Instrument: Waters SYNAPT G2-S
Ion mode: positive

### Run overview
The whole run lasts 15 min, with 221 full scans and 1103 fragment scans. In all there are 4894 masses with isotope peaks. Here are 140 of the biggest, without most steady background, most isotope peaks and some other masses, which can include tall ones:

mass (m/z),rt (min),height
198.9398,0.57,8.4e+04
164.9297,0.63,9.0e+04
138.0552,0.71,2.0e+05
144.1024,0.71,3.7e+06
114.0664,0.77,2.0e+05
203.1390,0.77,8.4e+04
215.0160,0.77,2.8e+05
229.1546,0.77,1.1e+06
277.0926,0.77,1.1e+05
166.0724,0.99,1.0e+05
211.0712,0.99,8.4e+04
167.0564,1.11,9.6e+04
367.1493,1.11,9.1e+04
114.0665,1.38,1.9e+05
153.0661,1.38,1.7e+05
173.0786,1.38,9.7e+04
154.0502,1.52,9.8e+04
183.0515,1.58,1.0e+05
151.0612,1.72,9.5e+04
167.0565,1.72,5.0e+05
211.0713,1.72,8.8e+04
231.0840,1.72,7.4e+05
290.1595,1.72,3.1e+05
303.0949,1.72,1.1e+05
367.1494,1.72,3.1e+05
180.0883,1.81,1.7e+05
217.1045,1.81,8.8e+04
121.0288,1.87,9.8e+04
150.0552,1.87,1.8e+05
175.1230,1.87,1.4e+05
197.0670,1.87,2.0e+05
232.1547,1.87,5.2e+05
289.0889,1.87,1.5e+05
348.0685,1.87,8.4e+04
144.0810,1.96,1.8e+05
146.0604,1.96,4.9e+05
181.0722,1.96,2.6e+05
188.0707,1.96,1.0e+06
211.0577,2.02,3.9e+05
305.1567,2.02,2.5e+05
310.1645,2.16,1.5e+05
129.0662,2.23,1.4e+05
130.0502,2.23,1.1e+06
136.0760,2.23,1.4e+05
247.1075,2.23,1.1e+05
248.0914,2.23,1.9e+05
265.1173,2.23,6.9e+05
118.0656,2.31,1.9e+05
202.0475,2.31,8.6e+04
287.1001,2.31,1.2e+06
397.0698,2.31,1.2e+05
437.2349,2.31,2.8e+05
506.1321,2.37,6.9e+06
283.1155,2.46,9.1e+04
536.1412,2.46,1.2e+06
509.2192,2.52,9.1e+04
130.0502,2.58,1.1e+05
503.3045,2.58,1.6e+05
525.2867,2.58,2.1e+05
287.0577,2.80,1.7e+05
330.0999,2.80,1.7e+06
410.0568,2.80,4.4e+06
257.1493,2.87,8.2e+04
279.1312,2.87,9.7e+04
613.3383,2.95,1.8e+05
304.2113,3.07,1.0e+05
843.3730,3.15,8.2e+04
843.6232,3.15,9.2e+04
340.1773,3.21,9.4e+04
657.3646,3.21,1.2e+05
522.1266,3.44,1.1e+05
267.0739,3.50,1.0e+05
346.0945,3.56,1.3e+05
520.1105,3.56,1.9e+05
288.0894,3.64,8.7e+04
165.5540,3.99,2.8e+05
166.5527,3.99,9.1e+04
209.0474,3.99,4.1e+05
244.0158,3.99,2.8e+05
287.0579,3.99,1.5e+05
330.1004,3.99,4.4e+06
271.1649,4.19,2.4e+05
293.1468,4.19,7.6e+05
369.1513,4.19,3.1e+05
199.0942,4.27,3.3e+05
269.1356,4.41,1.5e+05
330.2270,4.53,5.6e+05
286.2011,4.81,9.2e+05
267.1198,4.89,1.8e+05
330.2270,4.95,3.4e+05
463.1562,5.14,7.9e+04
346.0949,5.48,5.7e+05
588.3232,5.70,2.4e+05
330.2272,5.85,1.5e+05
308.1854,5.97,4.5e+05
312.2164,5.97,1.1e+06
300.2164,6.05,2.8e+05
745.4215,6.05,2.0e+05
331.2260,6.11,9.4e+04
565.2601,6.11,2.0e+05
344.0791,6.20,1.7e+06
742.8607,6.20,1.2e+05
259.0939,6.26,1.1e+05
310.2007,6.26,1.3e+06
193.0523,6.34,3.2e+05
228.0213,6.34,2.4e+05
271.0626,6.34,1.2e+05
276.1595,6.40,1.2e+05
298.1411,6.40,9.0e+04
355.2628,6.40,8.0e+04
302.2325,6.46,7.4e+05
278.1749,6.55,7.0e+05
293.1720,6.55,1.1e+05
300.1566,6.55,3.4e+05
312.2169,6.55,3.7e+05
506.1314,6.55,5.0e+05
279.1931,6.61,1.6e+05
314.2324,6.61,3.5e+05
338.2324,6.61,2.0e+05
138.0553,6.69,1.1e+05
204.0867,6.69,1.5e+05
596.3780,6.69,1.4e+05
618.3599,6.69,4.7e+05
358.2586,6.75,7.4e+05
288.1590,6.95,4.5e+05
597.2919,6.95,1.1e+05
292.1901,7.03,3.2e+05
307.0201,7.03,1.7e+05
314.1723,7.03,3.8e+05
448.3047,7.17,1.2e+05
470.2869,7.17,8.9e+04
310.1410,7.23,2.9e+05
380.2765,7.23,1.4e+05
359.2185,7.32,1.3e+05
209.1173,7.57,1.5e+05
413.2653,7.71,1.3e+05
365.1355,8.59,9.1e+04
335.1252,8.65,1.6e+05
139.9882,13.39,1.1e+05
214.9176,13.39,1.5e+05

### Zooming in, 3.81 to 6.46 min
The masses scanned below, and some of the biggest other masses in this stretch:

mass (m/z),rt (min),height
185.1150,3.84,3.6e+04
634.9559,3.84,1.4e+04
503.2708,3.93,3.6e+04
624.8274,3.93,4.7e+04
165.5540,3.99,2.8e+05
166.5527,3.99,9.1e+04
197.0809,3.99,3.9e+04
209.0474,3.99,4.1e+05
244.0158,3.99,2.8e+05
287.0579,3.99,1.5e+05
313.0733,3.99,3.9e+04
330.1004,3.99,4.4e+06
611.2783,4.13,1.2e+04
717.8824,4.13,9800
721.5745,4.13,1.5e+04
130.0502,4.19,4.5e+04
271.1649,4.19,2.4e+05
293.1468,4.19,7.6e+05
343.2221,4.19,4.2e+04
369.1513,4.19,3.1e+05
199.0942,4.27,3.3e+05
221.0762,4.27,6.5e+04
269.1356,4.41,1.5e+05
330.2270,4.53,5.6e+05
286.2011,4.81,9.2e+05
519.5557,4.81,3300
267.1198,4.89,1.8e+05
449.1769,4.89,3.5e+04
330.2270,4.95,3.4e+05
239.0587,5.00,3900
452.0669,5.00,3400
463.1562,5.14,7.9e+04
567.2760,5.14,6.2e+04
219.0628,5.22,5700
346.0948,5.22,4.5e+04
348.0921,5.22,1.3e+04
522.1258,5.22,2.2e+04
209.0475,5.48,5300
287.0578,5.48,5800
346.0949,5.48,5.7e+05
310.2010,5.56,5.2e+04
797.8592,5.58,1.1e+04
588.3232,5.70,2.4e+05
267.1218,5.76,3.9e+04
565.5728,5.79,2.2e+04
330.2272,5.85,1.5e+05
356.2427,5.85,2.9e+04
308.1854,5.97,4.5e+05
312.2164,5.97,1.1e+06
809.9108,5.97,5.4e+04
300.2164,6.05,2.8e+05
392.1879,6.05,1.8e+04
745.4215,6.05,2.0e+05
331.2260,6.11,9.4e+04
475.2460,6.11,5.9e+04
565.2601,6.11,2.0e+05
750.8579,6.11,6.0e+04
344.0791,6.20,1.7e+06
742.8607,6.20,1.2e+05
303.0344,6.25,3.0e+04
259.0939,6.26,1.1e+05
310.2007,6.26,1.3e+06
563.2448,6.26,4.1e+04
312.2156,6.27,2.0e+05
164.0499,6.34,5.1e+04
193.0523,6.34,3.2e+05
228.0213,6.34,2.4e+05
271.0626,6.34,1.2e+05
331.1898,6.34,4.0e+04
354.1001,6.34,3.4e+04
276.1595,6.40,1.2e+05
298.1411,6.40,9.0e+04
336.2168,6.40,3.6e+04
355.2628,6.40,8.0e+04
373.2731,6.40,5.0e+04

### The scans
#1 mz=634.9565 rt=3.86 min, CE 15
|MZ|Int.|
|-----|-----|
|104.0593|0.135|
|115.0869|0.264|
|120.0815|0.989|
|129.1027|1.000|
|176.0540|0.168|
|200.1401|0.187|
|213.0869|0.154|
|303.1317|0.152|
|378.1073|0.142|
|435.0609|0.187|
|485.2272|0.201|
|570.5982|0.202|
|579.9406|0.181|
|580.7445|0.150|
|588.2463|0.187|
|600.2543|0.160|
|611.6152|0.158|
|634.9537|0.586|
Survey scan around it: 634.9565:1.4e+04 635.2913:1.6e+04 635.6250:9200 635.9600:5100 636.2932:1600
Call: By mass alone: 120.0815 C8H10N+, 115.0869 C5H11N2O+. The spectrum may be mixed.

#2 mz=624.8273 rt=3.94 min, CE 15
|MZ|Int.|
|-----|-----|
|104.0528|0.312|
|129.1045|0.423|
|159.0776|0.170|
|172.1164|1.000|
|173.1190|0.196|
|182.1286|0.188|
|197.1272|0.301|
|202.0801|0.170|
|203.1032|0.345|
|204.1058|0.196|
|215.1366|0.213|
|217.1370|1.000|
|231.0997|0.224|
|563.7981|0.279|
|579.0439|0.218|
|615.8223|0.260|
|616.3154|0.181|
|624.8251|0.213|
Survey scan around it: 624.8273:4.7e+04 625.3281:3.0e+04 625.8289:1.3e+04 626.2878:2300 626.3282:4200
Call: No annotation.

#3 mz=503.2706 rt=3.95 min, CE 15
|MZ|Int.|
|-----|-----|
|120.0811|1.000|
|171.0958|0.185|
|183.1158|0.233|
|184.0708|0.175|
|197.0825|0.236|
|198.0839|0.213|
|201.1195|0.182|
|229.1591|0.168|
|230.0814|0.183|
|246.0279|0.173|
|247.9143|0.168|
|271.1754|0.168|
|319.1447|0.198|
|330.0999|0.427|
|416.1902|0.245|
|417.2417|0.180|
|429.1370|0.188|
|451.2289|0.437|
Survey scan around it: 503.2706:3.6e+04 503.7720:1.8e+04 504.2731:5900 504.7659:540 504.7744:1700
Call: By mass alone: 120.0811 C8H10N+.

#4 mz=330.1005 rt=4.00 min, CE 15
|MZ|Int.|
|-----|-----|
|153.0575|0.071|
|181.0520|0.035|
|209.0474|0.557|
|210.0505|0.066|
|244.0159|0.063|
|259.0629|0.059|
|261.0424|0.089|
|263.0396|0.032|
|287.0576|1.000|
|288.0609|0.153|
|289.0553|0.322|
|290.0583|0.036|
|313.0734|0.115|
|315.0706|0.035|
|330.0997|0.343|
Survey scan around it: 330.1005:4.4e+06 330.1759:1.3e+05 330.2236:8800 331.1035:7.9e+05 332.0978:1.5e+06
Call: C17H17ClN3O2+; most likely C17H16ClN3O2 as [M+H]+. No structure assigned.
Candidates for C17H16ClN3O2 [M+H]+, with the chance of each:
- 8-Hydroxyamoxapine, Oc1ccc2c(c1)N=C(N1CCNCC1)c1cc(Cl)ccc1O2: 13%
- 7-Hydroxyamoxapine, Oc1ccc2c(c1)Oc1ccc(Cl)cc1C(N1CCNCC1)=N2: 13%
- something else: 74%

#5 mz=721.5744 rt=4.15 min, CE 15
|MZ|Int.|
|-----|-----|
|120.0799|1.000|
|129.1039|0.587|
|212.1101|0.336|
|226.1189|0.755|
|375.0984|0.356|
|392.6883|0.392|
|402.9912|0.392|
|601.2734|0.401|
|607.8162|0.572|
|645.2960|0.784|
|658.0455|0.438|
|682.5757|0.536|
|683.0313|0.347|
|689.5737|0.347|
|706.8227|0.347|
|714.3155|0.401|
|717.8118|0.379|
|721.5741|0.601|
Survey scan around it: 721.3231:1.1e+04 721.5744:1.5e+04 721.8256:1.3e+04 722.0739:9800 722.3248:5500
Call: Reads as multiply charged ion. Another ion of the same compound would help confirm this. The spectrum may be mixed.

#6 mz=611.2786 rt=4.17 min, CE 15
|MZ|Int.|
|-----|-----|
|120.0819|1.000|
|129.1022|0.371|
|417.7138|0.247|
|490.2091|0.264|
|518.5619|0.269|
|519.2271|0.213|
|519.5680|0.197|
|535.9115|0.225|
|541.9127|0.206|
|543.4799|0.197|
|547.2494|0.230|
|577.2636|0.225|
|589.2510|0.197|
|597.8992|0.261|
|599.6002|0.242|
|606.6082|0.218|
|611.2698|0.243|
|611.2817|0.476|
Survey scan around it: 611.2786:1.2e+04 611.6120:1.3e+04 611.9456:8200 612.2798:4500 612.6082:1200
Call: By mass alone: 120.0819 C8H10N+. The spectrum may be mixed.

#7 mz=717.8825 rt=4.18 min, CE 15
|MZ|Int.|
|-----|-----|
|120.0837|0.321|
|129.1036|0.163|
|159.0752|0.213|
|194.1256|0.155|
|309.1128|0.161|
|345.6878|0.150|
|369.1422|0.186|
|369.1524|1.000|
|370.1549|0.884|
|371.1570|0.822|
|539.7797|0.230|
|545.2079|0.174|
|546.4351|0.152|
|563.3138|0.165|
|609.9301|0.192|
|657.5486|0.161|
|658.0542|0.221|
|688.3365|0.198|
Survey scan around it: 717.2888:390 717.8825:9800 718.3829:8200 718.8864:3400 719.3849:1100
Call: Reads as multiply charged ion. Another ion of the same compound would help confirm this. The spectrum may be mixed.

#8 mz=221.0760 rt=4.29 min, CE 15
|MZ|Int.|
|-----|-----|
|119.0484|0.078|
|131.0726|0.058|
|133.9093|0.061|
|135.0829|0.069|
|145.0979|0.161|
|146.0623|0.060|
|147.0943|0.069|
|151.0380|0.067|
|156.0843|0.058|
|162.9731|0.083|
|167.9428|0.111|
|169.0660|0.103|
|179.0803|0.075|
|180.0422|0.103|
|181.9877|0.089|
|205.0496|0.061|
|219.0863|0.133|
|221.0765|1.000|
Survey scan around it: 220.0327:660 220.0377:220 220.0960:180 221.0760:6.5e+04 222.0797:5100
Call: Unassigned.

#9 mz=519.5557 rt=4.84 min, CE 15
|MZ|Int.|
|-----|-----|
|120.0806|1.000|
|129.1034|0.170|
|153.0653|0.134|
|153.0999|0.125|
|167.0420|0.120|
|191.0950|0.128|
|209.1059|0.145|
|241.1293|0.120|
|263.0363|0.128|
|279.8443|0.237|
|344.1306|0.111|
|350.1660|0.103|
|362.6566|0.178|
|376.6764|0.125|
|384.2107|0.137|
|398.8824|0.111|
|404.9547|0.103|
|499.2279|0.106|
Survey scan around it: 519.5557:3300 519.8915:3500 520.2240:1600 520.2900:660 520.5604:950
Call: By mass alone: 129.1034 C6H13N2O+. The spectrum may be mixed.

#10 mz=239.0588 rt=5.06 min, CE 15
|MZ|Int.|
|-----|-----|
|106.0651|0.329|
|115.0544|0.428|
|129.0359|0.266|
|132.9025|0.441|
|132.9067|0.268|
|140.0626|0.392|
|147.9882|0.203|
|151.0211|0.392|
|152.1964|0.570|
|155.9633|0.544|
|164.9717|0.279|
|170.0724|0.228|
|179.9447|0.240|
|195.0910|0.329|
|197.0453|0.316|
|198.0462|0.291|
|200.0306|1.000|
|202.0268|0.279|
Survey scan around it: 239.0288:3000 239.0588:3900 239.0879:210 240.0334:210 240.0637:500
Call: By mass alone: 115.0544 C9H7+, 106.0651 C7H8N+. The spectrum may be mixed.

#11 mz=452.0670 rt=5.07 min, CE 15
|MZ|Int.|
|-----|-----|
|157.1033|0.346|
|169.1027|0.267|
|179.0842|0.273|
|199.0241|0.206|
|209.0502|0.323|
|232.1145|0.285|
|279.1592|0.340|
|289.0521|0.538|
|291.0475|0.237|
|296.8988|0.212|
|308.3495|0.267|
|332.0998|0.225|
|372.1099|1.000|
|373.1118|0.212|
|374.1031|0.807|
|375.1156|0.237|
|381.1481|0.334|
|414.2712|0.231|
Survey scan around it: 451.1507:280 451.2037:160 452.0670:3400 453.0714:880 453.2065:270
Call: Formula candidates: C16H22NO10S2+, score 0.11. Neutral losses: SO3 to 372.1099.

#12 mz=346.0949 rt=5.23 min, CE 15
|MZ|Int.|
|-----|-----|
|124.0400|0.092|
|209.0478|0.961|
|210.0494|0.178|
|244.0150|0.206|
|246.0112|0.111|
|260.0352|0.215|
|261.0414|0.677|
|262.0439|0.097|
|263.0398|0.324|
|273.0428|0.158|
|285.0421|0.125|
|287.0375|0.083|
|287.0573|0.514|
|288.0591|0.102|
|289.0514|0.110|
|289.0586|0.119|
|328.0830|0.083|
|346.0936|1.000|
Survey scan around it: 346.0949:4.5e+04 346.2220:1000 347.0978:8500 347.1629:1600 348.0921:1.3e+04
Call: C17H17ClN3O3+; most likely C17H16ClN3O3 as [M+H]+. No structure assigned.

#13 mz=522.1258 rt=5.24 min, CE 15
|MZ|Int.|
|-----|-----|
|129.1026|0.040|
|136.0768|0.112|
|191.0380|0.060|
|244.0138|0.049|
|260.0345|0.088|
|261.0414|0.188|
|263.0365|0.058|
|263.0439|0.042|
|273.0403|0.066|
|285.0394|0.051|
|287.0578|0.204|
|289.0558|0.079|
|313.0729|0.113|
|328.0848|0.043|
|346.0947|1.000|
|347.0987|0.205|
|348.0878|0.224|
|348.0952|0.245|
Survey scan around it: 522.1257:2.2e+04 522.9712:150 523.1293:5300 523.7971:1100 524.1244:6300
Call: Formula candidates: C23H24NO13+, score 0.36; C15H30N3O13P2+, score 0.09. Neutral losses: C6H8O6 to 346.0947. By mass alone: 136.0768 C8H10NO+.

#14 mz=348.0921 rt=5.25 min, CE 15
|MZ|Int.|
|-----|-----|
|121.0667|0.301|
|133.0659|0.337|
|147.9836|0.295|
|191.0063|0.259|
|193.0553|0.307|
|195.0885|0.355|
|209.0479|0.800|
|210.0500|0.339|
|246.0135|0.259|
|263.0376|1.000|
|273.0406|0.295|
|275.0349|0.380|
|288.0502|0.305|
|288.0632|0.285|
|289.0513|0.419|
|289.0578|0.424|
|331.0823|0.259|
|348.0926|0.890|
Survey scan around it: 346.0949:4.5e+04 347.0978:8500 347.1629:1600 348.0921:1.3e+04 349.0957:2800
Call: Ion formula probably C17H17ClN3O3+. The selected precursor is its M+2 isotope peak.

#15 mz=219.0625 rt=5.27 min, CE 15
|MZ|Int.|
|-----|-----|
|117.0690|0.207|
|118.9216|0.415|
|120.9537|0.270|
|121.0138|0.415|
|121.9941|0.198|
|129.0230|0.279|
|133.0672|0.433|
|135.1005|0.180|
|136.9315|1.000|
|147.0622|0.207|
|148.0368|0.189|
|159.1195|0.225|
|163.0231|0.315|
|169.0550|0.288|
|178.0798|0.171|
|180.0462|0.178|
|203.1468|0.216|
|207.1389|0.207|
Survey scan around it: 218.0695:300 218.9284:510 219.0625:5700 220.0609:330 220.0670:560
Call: Ion formula probably C10H12NaO4+. Another ion of the same compound would help confirm this. Some main peaks are unassigned, so the spectrum may be mixed.

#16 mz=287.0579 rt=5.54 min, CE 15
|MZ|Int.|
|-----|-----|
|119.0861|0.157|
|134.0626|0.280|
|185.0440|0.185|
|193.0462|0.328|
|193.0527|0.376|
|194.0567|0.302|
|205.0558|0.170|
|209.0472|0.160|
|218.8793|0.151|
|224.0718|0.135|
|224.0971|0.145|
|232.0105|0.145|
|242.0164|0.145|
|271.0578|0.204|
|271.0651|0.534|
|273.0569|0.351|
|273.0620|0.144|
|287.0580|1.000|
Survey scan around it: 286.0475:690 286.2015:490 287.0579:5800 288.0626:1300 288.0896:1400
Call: By mass alone: 119.0861 C9H11+.

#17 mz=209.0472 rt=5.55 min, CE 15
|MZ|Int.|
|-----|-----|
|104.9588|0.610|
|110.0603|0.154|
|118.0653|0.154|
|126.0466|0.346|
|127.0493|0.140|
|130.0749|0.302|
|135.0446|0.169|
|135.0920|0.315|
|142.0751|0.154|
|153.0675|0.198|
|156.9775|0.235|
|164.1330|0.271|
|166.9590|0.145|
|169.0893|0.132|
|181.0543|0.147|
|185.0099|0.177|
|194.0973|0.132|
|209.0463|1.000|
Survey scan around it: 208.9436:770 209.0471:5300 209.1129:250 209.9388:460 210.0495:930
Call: By mass alone: 118.0653 C8H8N+.

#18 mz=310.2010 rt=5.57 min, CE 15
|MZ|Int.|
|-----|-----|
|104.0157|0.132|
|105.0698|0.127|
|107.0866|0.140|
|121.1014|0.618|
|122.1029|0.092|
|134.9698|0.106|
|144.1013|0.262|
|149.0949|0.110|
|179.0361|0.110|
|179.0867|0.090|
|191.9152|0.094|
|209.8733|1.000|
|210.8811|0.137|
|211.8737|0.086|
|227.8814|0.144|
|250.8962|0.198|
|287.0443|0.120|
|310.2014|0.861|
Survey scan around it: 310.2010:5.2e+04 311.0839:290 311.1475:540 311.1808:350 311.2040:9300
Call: Ion formula probably C17H28NO4+.

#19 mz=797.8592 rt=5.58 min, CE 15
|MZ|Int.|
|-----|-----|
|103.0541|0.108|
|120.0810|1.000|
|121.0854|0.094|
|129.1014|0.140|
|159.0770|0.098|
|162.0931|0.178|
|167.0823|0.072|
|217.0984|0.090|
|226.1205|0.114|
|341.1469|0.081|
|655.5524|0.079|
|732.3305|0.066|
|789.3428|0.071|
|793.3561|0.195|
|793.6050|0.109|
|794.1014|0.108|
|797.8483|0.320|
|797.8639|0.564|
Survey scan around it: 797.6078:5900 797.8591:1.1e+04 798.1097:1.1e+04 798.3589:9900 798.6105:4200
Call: By mass alone: 120.0810 C8H10N+, 103.0541 C8H7+. The spectrum may be mixed.

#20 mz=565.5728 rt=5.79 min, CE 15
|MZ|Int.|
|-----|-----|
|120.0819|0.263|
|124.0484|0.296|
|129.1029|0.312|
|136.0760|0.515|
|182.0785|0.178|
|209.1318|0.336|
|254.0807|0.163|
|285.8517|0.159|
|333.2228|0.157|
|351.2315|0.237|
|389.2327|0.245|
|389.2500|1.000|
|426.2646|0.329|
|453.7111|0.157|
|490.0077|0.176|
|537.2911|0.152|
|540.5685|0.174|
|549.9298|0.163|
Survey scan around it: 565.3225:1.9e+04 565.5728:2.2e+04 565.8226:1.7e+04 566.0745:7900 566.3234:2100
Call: By mass alone: 120.0819 C8H10N+. The spectrum may be mixed.

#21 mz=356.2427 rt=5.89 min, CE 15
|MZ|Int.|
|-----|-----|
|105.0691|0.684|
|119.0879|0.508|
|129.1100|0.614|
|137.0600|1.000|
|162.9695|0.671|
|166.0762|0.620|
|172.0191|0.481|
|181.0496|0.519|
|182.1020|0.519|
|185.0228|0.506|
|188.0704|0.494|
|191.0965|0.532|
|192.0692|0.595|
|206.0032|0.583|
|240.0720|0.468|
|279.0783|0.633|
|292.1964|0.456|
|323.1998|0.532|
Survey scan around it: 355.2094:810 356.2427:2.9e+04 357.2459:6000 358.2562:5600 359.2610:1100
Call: Ion formula probably C19H34NO5+. This scan alone may not settle the call. Some main peaks are unassigned, so the spectrum may be mixed.

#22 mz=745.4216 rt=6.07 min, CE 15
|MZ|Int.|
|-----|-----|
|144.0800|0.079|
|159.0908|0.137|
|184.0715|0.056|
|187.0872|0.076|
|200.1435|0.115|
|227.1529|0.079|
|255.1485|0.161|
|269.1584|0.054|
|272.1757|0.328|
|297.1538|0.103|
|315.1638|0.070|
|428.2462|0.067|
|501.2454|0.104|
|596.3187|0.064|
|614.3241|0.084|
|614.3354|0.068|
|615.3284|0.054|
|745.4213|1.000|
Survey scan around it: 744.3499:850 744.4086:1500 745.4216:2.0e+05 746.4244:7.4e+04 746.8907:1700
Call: Unassigned.

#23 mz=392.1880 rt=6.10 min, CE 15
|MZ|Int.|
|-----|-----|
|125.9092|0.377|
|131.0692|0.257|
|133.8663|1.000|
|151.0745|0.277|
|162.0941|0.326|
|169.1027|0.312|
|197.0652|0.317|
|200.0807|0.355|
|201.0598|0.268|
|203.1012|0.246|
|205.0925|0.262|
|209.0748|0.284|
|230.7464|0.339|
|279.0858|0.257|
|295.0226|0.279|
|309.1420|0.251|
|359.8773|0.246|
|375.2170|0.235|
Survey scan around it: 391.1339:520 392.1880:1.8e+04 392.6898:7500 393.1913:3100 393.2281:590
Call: Unassigned.

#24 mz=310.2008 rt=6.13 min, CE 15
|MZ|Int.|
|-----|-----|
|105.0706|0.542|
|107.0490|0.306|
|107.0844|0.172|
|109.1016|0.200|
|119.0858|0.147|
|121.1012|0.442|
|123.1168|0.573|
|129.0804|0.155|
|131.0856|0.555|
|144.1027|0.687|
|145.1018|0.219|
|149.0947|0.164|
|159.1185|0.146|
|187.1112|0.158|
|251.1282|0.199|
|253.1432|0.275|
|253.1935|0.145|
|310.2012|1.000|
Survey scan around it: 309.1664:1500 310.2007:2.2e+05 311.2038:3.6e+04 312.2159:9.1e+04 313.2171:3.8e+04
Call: Ion formula probably C17H28NO4+.

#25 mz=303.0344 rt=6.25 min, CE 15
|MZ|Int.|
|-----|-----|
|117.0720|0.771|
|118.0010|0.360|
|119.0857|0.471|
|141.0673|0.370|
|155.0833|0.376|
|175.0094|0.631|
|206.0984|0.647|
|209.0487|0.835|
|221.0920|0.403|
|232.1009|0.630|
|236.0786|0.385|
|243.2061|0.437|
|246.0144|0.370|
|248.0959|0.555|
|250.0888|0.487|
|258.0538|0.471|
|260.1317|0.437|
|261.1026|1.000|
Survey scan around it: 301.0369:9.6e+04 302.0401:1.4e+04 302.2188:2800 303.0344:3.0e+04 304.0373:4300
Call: No confident match or formula.

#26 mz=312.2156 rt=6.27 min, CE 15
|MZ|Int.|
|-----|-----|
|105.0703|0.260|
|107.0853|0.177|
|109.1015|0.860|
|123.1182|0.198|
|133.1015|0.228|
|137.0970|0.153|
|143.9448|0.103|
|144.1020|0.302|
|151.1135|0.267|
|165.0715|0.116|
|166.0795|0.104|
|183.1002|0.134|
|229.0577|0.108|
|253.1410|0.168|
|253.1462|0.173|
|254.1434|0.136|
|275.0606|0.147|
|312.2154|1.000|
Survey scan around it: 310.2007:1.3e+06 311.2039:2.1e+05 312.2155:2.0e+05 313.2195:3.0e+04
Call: Ion formula probably C17H30NO4+.

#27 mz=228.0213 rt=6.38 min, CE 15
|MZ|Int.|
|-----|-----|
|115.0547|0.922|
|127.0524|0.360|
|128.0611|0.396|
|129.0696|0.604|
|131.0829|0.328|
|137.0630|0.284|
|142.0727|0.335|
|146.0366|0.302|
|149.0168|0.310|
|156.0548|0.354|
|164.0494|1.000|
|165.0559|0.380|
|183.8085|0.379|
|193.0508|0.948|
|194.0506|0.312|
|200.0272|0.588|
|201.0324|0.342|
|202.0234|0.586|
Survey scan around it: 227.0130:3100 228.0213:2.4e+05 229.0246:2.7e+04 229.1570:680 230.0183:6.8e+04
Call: Formula candidates: C13H7ClNO+, score 0.21. Neutral losses: CO to 200.0272.

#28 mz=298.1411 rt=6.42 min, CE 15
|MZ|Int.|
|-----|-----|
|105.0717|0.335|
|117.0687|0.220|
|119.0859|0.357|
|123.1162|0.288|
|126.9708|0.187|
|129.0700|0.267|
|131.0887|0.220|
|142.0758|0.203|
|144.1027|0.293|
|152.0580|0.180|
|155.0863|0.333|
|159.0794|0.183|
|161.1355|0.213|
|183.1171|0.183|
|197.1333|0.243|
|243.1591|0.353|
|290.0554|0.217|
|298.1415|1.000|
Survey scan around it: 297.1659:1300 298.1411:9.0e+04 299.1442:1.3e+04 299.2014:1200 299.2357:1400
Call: Ion formula probably C16H21NNaO3+. Another ion of the same compound would help confirm this.

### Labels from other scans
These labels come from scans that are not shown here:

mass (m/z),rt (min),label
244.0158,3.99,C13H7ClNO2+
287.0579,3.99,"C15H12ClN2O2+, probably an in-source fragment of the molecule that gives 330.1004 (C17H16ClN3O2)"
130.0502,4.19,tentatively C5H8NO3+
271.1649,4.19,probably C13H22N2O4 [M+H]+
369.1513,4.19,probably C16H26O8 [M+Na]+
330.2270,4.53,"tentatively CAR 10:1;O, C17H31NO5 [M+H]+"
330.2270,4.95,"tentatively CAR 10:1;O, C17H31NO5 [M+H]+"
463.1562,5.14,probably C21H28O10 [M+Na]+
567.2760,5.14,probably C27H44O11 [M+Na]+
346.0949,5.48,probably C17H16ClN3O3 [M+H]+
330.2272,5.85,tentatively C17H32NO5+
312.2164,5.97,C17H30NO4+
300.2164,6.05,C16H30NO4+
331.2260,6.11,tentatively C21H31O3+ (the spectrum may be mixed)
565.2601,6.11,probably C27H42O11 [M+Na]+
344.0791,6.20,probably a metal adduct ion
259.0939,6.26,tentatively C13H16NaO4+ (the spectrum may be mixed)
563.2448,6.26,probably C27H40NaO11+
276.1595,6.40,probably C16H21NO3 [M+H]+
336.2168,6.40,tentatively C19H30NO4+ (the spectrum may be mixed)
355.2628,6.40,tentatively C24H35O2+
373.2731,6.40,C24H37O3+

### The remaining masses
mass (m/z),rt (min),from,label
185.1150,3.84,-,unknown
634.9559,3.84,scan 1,unknown
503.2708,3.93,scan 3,unknown
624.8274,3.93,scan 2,unknown
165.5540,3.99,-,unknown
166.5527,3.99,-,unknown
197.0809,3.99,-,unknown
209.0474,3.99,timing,probably an in-source fragment of the molecule that gives 330.1004 (C17H16ClN3O2)
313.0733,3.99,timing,probably [M+H-NH3]+ of the molecule that gives 330.1004 (C17H16ClN3O2)
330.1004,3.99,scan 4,probably C17H16ClN3O2 [M+H]+
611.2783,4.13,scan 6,unknown
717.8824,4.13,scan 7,probably a multiply charged ion
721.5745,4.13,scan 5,probably a multiply charged ion
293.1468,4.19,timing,probably [M+Na]+ of the molecule that gives 271.1649 (C13H22N2O4)
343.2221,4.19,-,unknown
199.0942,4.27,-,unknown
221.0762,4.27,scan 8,unknown
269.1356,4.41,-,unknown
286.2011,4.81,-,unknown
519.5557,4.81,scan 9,unknown
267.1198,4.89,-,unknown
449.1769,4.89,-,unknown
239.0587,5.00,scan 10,unknown
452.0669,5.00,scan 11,unknown
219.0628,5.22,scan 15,tentatively C10H12NaO4+ (the spectrum may be mixed)
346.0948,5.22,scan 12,probably C17H16ClN3O3 [M+H]+
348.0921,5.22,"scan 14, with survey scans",probably an isotope peak of 346.0948
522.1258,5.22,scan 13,unknown
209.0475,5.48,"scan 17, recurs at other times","unknown (perhaps background, or a peak's tail)"
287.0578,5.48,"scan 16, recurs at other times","unknown (perhaps background, or a peak's tail)"
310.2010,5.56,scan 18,tentatively C17H28NO4+
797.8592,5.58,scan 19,unknown
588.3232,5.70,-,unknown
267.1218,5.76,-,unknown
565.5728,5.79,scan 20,unknown
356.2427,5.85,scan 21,tentatively C19H34NO5+ (the spectrum may be mixed)
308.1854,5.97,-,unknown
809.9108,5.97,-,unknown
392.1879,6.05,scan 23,unknown
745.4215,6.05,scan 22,unknown
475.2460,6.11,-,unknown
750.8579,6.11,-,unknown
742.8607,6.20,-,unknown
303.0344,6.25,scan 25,unknown
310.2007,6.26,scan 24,tentatively C17H28NO4+
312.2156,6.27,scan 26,tentatively C17H30NO4+
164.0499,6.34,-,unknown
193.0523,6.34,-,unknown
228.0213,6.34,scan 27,unknown
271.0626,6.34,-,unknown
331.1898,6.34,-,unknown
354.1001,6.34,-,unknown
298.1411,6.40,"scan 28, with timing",probably [M+Na]+ of the molecule that gives 276.1595 (C16H21NO3)

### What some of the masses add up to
- At 3.99 min, 4 masses probably come from one molecule, C17H16ClN3O2: 330.1004 [M+H]+, 313.0733 [M+H-NH3]+, 209.0474 fragment and 287.0579 fragment.
- At 4.19 min, 2 masses probably come from one molecule, C13H22N2O4: 271.1649 [M+H]+ and 293.1468 [M+Na]+.
- At 6.40 min, 2 masses probably come from one molecule, C16H21NO3: 276.1595 [M+H]+ and 298.1411 [M+Na]+.